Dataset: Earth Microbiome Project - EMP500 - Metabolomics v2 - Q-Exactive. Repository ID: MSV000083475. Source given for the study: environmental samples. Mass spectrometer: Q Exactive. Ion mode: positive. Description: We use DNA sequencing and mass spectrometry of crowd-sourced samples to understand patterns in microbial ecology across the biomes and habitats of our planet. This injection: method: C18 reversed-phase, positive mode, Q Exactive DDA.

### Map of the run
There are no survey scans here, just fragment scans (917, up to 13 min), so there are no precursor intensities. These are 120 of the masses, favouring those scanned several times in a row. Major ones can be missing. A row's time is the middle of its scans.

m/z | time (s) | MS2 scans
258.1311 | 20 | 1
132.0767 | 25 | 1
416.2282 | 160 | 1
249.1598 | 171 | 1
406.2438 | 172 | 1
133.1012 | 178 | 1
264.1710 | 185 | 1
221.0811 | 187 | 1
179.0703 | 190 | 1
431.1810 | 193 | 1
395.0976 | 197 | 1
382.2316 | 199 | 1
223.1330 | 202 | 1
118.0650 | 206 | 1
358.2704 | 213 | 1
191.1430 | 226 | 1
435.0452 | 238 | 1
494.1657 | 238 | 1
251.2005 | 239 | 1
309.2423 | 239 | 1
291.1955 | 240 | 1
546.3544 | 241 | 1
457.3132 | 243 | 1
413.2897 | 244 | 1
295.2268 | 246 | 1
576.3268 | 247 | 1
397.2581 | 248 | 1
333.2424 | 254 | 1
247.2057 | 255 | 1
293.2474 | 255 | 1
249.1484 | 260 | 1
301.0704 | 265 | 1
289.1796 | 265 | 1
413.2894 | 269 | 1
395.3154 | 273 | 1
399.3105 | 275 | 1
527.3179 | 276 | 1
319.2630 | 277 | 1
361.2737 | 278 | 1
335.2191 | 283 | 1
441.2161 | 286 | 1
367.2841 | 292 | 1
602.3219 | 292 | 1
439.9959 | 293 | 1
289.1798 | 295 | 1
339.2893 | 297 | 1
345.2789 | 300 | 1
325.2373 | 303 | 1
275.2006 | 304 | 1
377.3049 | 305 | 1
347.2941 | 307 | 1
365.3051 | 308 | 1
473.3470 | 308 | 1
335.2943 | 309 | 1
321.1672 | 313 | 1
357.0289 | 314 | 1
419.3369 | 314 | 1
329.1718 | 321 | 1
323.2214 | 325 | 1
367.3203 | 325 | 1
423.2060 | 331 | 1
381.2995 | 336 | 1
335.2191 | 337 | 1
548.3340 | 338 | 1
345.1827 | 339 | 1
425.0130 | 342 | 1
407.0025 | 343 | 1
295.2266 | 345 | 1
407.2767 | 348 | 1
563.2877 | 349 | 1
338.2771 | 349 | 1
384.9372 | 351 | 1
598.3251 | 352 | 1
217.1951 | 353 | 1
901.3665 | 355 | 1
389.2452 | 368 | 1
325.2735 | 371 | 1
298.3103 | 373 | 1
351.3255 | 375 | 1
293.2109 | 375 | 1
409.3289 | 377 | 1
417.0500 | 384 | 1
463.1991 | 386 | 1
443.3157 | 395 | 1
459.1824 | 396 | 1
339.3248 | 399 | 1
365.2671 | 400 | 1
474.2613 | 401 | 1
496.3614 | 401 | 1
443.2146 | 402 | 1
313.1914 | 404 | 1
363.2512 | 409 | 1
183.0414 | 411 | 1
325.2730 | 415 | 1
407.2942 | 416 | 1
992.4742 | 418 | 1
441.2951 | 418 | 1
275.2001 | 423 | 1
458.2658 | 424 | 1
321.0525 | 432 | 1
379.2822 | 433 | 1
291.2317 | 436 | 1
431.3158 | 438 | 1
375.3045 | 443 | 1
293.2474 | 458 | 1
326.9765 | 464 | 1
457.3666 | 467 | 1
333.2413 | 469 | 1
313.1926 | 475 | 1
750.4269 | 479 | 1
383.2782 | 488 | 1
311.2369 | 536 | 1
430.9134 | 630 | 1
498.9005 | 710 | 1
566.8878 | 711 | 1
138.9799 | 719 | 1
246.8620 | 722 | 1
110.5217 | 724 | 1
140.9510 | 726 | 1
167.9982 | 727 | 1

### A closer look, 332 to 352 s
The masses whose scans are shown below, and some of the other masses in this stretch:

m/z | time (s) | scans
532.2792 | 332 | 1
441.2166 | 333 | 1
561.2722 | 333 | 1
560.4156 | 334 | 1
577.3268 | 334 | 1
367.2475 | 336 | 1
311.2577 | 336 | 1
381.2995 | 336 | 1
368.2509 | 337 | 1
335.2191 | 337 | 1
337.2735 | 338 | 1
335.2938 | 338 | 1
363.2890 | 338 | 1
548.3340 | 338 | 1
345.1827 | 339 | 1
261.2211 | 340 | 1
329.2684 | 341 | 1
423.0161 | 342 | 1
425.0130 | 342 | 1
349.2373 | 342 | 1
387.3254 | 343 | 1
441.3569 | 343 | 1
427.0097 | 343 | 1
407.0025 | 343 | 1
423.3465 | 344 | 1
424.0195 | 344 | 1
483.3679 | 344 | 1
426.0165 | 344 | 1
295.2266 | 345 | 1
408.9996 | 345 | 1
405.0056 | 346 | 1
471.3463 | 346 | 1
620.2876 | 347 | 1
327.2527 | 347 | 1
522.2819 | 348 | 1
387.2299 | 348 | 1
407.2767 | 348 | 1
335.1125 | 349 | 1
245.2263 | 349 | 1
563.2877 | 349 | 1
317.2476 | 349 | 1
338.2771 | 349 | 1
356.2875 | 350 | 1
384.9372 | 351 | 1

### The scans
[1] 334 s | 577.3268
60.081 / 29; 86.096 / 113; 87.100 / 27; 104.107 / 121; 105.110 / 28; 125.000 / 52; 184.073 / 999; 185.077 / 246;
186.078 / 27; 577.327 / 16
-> Fragments with one fitting formula: 104.107 C5H14NO+, 86.096 C5H12N+. Formula: undetermined. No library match.

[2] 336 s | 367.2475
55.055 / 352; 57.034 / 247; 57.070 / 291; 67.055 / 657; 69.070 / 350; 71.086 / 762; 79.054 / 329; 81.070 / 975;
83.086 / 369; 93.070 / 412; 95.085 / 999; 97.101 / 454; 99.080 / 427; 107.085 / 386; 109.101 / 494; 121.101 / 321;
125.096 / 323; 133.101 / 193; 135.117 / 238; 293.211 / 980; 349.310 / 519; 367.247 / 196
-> The ion is C21H35O5+. Estimated probability 0.96.
Peak assignments: 55.055 C4H7+; 57.034 C3H5O+; 57.070 C4H9+; 67.055 C5H7+; 69.070 C5H9+; 71.086 C5H11+; 79.054 C6H7+; 81.070 C6H9+; 83.086 C6H11+; 93.070 C7H9+; 95.085 C7H11+; 97.101 C7H13+; 99.080 C6H11O+; 107.085 C8H11+; 109.101 C8H13+; 125.096 C8H13O+; 293.211 C18H29O3+ (C3H6O2 lost); 367.247 C21H35O5+ precursor

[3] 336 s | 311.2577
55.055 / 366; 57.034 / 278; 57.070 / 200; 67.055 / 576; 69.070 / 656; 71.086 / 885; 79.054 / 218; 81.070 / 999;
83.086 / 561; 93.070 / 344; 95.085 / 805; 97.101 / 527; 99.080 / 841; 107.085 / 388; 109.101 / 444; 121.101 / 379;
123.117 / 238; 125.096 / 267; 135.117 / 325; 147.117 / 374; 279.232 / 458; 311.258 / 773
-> The ion is C19H35O3+. Estimated probability 1.00. Class: Fatty Acyls.
Peak assignments: 55.055 C4H7+; 57.034 C3H5O+; 57.070 C4H9+; 67.055 C5H7+; 69.070 C5H9+; 71.086 C5H11+; 79.054 C6H7+; 81.070 C6H9+; 83.086 C6H11+; 93.070 C7H9+; 95.085 C7H11+; 97.101 C7H13+; 99.080 C6H11O+; 107.085 C8H11+; 109.101 C8H13+; 125.096 C8H13O+ (C11H22O2 lost); 279.232 C18H31O2+ (CH4O lost); 311.258 C19H35O3+ precursor

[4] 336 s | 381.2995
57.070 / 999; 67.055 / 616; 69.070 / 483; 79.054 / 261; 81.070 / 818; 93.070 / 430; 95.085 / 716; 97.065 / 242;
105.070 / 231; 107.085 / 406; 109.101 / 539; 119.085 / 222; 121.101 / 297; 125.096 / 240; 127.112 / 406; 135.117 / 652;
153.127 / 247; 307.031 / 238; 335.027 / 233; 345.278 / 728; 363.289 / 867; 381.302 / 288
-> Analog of FA 20:3;O2; mass difference +42.0470, +C3H6. That gives C23H40O4 ([M+H]+). Treat the relationship as a lead only.
Peak assignments: 57.070 C4H9+; 67.055 C5H7+; 69.070 C5H9+; 79.054 C6H7+; 81.070 C6H9+; 93.070 C7H9+; 95.085 C7H11+; 97.065 C6H9O+; 105.070 C8H9+; 107.085 C8H11+; 109.101 C8H13+; 119.085 C9H11+; 153.127 C10H17O+; 345.278 C23H37O2+ (2 H2O lost); 381.302 C23H41O4+ precursor

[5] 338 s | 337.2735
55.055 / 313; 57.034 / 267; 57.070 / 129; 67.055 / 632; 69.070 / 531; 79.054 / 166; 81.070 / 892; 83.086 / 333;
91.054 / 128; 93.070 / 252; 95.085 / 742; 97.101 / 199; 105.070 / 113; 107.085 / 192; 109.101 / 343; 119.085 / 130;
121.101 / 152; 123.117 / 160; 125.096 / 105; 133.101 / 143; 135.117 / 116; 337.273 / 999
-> The ion is C21H37O3+. Estimated probability 1.00.
Peak assignments: 55.055 C4H7+; 57.034 C3H5O+; 57.070 C4H9+; 67.055 C5H7+; 69.070 C5H9+; 79.054 C6H7+; 81.070 C6H9+; 83.086 C6H11+; 91.054 C7H7+; 93.070 C7H9+; 95.085 C7H11+; 97.101 C7H13+; 105.070 C8H9+; 107.085 C8H11+; 109.101 C8H13+; 119.085 C9H11+; 125.096 C8H13O+; 337.273 C21H37O3+ precursor

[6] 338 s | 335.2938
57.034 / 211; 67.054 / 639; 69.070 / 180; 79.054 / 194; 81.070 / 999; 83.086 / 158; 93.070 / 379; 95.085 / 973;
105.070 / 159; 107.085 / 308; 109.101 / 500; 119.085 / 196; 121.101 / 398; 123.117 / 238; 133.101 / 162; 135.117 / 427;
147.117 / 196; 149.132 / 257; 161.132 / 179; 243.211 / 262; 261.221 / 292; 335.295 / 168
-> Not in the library, but it fragments like FA 18:3 ethyl ester offset by +28.0313 = +C2H4. Formula C22H38O2, [M+H]+. Suggests C2H4 more (chain two carbons longer, or two methyls). The formula is firmer than the structure.
Peak assignments: 67.054 C5H7+; 69.070 C5H9+; 79.054 C6H7+; 81.070 C6H9+; 83.086 C6H11+; 93.070 C7H9+; 95.085 C7H11+; 105.070 C8H9+; 107.085 C8H11+; 109.101 C8H13+; 119.085 C9H11+; 149.132 C11H17+ (C11H22O2 lost); 161.132 C12H17+ (C10H22O2 lost); 261.221 C18H29O+ (C4H10O lost); 335.295 C22H39O2+ precursor

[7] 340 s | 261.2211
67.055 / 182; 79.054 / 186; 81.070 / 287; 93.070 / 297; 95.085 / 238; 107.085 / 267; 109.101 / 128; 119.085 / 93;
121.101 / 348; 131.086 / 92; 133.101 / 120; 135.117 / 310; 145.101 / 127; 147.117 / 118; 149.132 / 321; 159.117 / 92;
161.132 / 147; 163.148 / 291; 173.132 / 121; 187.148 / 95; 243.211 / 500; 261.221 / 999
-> The ion is C18H29O+. Estimated probability 1.00. Class: Fatty Acyls.
Peak assignments: 67.055 C5H7+ (C13H22O lost); 79.054 C6H7+ (C12H22O lost); 81.070 C6H9+ (C12H20O lost); 93.070 C7H9+ (C11H20O lost); 95.085 C7H11+ (C11H18O lost); 107.085 C8H11+ (C10H18O lost); 109.101 C8H13+ (C10H16O lost); 119.085 C9H11+ (C9H18O lost); 149.132 C11H17+ (C7H12O lost); 159.117 C12H15+ (C6H14O lost); 161.132 C12H17+ (C6H12O lost); 163.148 C12H19+ (C6H10O lost); 173.132 C13H17+ (C5H12O lost); 187.148 C14H19+ (C4H10O lost); 243.211 C18H27+ (H2O lost); 261.221 C18H29O+ precursor

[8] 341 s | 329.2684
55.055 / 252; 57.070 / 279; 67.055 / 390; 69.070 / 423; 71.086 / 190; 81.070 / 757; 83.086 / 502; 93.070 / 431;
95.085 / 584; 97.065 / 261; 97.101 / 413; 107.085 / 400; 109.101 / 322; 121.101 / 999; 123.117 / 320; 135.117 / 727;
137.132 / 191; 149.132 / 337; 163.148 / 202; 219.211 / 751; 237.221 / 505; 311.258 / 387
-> Likely formula C19H36O4 ([M+H]+, ion C19H37O4+). Estimated probability 0.97. Class: Glycerolipids.
Peak assignments: 55.055 C4H7+; 57.070 C4H9+; 67.055 C5H7+; 69.070 C5H9+; 71.086 C5H11+; 81.070 C6H9+; 83.086 C6H11+; 93.070 C7H9+; 95.085 C7H11+; 97.065 C6H9O+; 97.101 C7H13+; 107.085 C8H11+; 109.101 C8H13+; 137.132 C10H17+ (C9H20O4 lost); 149.132 C11H17+; 163.148 C12H19+; 219.211 C16H27+; 237.221 C16H29O+ (C3H8O3 lost); 311.258 C19H35O3+ (H2O lost)

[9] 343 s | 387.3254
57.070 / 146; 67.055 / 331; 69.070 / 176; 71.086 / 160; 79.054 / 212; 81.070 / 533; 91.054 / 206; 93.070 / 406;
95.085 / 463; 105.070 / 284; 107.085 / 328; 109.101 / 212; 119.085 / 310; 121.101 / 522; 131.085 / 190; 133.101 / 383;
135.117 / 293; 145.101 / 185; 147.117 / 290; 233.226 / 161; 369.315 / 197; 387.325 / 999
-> The ion is C26H43O2+. Estimated probability 0.99.
Peak assignments: 57.070 C4H9+; 67.055 C5H7+; 69.070 C5H9+; 71.086 C5H11+; 79.054 C6H7+; 81.070 C6H9+; 91.054 C7H7+; 93.070 C7H9+; 95.085 C7H11+; 105.070 C8H9+; 107.085 C8H11+; 109.101 C8H13+; 119.085 C9H11+; 233.226 C17H29+ (C9H14O2 lost); 369.315 C26H41O+ (H2O lost); 387.325 C26H43O2+ precursor

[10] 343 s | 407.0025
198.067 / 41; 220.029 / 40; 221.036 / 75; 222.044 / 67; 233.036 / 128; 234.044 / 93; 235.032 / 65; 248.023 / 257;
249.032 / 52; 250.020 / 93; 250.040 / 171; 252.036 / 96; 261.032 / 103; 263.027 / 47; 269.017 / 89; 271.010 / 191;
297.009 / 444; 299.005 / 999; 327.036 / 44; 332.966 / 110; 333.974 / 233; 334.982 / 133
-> Candidate ion formulas, none certain: C10H14N2NaO10P2+ 0.36. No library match.

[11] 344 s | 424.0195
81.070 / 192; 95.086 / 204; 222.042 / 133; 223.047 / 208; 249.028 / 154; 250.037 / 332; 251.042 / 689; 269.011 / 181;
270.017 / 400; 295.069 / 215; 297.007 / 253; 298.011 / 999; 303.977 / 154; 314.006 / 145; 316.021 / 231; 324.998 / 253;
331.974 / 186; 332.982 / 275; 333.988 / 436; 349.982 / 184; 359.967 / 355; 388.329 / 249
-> Fragments with one fitting formula: 95.086 C7H11+, 81.070 C6H9+. Formula: undetermined. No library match.

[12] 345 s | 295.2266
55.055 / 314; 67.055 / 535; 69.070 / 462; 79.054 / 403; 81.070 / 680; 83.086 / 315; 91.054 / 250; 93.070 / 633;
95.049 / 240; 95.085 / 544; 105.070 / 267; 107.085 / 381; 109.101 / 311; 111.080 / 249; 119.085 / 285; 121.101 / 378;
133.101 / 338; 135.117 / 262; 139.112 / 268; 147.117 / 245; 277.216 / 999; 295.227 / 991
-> The ion is C18H31O3+. Estimated probability 1.00.
Peak assignments: 55.055 C4H7+; 67.055 C5H7+; 69.070 C5H9+; 79.054 C6H7+; 81.070 C6H9+; 83.086 C6H11+; 91.054 C7H7+; 93.070 C7H9+; 95.049 C6H7O+; 95.085 C7H11+; 105.070 C8H9+ (C10H22O3 lost); 107.085 C8H11+ (C10H20O3 lost); 109.101 C8H13+ (C10H18O3 lost); 111.080 C7H11O+ (C11H20O2 lost); 119.085 C9H11+ (C9H20O3 lost); 139.112 C9H15O+ (C9H16O2 lost); 277.216 C18H29O2+ (H2O lost); 295.227 C18H31O3+ precursor

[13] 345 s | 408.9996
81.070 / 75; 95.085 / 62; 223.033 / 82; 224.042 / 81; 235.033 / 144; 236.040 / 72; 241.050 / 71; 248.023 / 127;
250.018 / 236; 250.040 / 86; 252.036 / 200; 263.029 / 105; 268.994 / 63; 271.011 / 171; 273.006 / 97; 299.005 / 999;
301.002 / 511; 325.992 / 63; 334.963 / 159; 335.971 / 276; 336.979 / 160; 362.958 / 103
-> Neutral losses: C2H6O to 362.958. Fragments with one fitting formula: 95.085 C7H11+, 81.070 C6H9+. Formula: undetermined. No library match.

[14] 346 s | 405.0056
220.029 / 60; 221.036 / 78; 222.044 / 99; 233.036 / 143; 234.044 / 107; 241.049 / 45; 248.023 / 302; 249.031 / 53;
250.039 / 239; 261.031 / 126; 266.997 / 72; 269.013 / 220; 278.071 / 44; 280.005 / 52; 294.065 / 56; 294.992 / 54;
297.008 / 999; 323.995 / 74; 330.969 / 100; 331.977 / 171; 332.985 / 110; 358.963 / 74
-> Best ion formula, uncertain: C17H16Cl3O5+. Estimated probability 0.79.
Peak assignments: 221.036 C12H10ClO2+ (C5H6Cl2O3 lost); 233.036 C13H10ClO2+ (C4H6Cl2O3 lost); 234.044 C13H11ClO2+•; 248.023 C13H9ClO3+•; 249.031 C13H10ClO3+ (C4H6Cl2O2 lost); 250.039 C13H11ClO3+•; 261.031 C14H10ClO3+ (C3H6Cl2O2 lost); 266.997 C13H9Cl2O2+ (C4H7ClO3 lost); 269.013 C13H11Cl2O2+ (C4H5ClO3 lost); 294.992 C14H9Cl2O3+ (C3H7ClO2 lost); 297.008 C14H11Cl2O3+ (C3H5ClO2 lost); 330.969 C14H10Cl3O3+ (C3H6O2 lost); 331.977 C14H11Cl3O3+•; 332.985 C14H12Cl3O3+ (C3H4O2 lost); 358.963 C15H10Cl3O4+ (C2H6O lost)

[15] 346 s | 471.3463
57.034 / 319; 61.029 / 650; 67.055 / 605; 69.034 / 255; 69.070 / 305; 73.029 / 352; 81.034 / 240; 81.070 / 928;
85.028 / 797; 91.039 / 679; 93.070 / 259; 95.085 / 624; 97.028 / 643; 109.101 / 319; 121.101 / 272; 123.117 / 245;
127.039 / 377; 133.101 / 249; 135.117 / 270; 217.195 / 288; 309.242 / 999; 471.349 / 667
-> Formula only (level 4): ion C30H47O4+; adduct uncertain.
Peak assignments: 57.034 C3H5O+; 61.029 C2H5O2+; 67.055 C5H7+; 69.034 C4H5O+; 69.070 C5H9+; 73.029 C3H5O2+; 81.034 C5H5O+; 81.070 C6H9+; 85.028 C4H5O2+; 91.039 C3H7O3+; 93.070 C7H9+; 95.085 C7H11+; 97.028 C5H5O2+; 109.101 C8H13+; 127.039 C6H7O3+; 217.195 C16H25+; 309.242 C19H33O3+ (C11H14O lost); 471.349 C30H47O4+ precursor

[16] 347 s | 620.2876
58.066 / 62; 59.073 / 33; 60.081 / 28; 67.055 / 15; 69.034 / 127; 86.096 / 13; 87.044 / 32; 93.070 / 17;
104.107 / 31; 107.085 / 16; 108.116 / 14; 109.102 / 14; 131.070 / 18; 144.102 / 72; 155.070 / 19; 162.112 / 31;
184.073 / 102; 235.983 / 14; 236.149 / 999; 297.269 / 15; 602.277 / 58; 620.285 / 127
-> Fragments with one fitting formula: 144.102 C7H14NO2+, 69.034 C4H5O+, 58.066 C3H8N+. Candidate ion formulas, none certain: C32H46NO9S+ 0.27. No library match.

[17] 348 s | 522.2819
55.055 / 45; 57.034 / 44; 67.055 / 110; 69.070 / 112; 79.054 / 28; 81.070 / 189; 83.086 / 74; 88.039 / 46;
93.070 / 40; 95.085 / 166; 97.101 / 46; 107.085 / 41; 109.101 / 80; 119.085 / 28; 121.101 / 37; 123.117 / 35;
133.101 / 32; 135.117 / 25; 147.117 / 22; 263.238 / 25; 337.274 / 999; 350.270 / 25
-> The ion is C24H45NO9P+. Estimated probability 0.99. Class: Glycerophospholipids.
Peak assignments: 55.055 C4H7+; 57.034 C3H5O+; 67.055 C5H7+; 69.070 C5H9+; 81.070 C6H9+; 83.086 C6H11+; 88.039 C3H6NO2+; 95.085 C7H11+; 97.101 C7H13+; 107.085 C8H11+; 109.101 C8H13+; 337.274 C21H37O3+ (C3H8NO6P lost)

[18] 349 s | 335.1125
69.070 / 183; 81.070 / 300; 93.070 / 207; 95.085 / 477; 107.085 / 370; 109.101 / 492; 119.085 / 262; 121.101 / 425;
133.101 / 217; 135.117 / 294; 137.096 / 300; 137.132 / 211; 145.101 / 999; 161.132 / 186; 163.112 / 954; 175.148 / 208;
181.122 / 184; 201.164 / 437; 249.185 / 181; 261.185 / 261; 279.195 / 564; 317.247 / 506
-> Likely formula C17H18O7 ([M+H]+, ion C17H19O7+). This scan alone may not settle the call. Estimated probability 0.73.
Peak assignments: 69.070 C5H9+; 81.070 C6H9+; 93.070 C7H9+; 95.085 C7H11+; 107.085 C8H11+; 109.101 C8H13+; 119.085 C9H11+; 137.096 C9H13O+ (C8H6O6 lost); 163.112 C11H15O+ (C6H4O6 lost)

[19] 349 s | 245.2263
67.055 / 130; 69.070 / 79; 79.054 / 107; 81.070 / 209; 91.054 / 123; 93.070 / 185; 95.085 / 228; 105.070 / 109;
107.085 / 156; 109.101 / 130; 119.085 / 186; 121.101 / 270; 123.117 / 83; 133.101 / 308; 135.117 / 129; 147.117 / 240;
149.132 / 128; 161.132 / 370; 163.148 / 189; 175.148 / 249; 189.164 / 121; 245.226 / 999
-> The ion is C18H29+. Estimated probability 1.00.
Peak assignments: 67.055 C5H7+ (C13H22 lost); 69.070 C5H9+ (C13H20 lost); 79.054 C6H7+ (C12H22 lost); 81.070 C6H9+ (C12H20 lost); 91.054 C7H7+ (C11H22 lost); 93.070 C7H9+ (C11H20 lost); 95.085 C7H11+ (C11H18 lost); 105.070 C8H9+ (C10H20 lost); 107.085 C8H11+ (C10H18 lost); 109.101 C8H13+ (C10H16 lost); 119.085 C9H11+ (C9H18 lost); 149.132 C11H17+ (C7H12 lost); 161.132 C12H17+ (C6H12 lost); 163.148 C12H19+ (C6H10 lost); 175.148 C13H19+ (C5H10 lost); 189.164 C14H21+ (C4H8 lost); 245.226 C18H29+ precursor

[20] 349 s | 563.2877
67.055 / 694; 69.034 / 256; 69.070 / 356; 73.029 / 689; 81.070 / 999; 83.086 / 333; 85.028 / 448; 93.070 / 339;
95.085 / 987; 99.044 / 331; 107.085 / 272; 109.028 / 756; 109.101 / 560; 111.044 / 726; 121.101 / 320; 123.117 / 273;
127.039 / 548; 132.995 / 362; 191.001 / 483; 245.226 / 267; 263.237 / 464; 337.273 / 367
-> Candidate ion formulas, none certain: C27H47O10S+ 0.69. Under C27H47O10S+: fragments: 337.273 C21H37O3+, 263.237 C18H31O+, 245.226 C18H29+, 191.001 C6H7O5S+, 132.995 C4H5O3S+, 127.039 C6H7O3+, 111.044 C6H7O2+, 109.101 C8H13+, 109.028 C6H5O2+, 107.085 C8H11+, 99.044 C5H7O2+, 95.085 C7H11+, 93.070 C7H9+, 85.028 C4H5O2+, 83.086 C6H11+, 81.070 C6H9+, 73.029 C3H5O2+, 69.070 C5H9+, 69.034 C4H5O+, 67.055 C5H7+. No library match.

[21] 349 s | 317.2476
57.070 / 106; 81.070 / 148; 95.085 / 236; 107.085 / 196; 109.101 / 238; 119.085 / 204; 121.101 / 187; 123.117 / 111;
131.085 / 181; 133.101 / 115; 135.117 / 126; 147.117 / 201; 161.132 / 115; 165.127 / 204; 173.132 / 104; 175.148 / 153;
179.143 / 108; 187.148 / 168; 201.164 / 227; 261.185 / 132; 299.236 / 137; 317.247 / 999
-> The ion is C21H33O2+. Estimated probability 0.99.
Peak assignments: 57.070 C4H9+; 81.070 C6H9+; 95.085 C7H11+; 107.085 C8H11+; 109.101 C8H13+; 119.085 C9H11+ (C12H22O2 lost); 161.132 C12H17+ (C9H16O2 lost); 165.127 C11H17O+ (C10H16O lost); 173.132 C13H17+ (C8H16O2 lost); 175.148 C13H19+ (C8H14O2 lost); 179.143 C12H19O+ (C9H14O lost); 187.148 C14H19+ (C7H14O2 lost); 201.164 C15H21+ (C6H12O2 lost); 261.185 C17H25O2+ (C4H8 lost); 317.247 C21H33O2+ precursor

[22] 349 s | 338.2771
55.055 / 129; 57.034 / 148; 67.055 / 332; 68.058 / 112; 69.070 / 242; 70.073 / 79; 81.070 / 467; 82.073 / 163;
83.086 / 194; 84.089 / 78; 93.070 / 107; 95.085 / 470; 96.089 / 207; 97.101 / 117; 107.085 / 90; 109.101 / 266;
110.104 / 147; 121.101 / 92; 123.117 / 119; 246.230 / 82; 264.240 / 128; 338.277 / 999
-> Tentatively the lipid MG O-18:4 (C21H36O3, [M+H]+). What was isolated is the M+1 isotope of that ion. Estimated probability 0.65.

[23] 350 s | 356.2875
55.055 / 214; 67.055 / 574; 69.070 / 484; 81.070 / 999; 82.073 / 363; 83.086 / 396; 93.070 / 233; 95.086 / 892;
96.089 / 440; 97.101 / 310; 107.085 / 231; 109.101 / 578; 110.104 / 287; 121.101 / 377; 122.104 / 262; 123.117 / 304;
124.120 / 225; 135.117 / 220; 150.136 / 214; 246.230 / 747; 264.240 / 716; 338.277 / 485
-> Probably MG 18:2, C21H38O4, as [M+H]+. What was isolated is the M+1 isotope of that ion. Estimated probability 0.78.

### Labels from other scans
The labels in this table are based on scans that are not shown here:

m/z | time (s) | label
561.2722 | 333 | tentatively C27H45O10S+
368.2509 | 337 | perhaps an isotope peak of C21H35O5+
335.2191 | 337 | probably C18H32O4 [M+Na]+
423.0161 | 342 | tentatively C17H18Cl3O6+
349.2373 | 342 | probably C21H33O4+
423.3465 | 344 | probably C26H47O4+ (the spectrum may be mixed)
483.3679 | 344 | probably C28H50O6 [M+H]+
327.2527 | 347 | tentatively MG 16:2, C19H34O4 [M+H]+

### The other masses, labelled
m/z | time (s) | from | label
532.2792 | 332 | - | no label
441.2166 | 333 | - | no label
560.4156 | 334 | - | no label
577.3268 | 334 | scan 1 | no label
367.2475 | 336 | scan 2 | C21H35O5+
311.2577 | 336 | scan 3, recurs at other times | C19H35O3+ (perhaps background, or a peak's tail)
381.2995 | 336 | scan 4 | probably C23H40O4 [M+H]+
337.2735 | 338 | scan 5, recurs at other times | C21H37O3+ (perhaps background, or a peak's tail)
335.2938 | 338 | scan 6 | probably C22H38O2 [M+H]+
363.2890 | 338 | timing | probably [M+H-H2O]+ of the molecule that gives 381.2995 (C23H40O4)
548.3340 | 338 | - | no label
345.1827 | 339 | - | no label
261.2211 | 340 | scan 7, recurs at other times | C18H29O+ (perhaps background, or a peak's tail)
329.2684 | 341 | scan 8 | probably C19H36O4 [M+H]+
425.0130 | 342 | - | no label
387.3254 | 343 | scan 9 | C26H43O2+
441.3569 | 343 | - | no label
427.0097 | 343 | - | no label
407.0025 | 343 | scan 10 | no label
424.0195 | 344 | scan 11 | no label
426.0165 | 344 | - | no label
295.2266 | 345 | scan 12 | C18H31O3+
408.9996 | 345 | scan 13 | no label
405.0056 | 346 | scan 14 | tentatively C17H16Cl3O5+
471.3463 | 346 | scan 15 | C30H47O4+
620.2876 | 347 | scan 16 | no label
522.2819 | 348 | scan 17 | C24H45NO9P+
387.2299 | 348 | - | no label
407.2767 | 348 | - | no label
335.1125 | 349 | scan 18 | probably C17H18O7 [M+H]+
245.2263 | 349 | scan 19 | C18H29+
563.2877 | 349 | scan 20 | no label
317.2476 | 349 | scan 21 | C21H33O2+
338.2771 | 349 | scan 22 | perhaps an isotope peak of C21H37O3+
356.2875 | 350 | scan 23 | perhaps an isotope peak of C21H39O4+
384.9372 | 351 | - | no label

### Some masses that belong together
- At 336 s, 2 masses probably come from one molecule, C23H40O4: 381.2995 [M+H]+ and 363.2890 [M+H-H2O]+.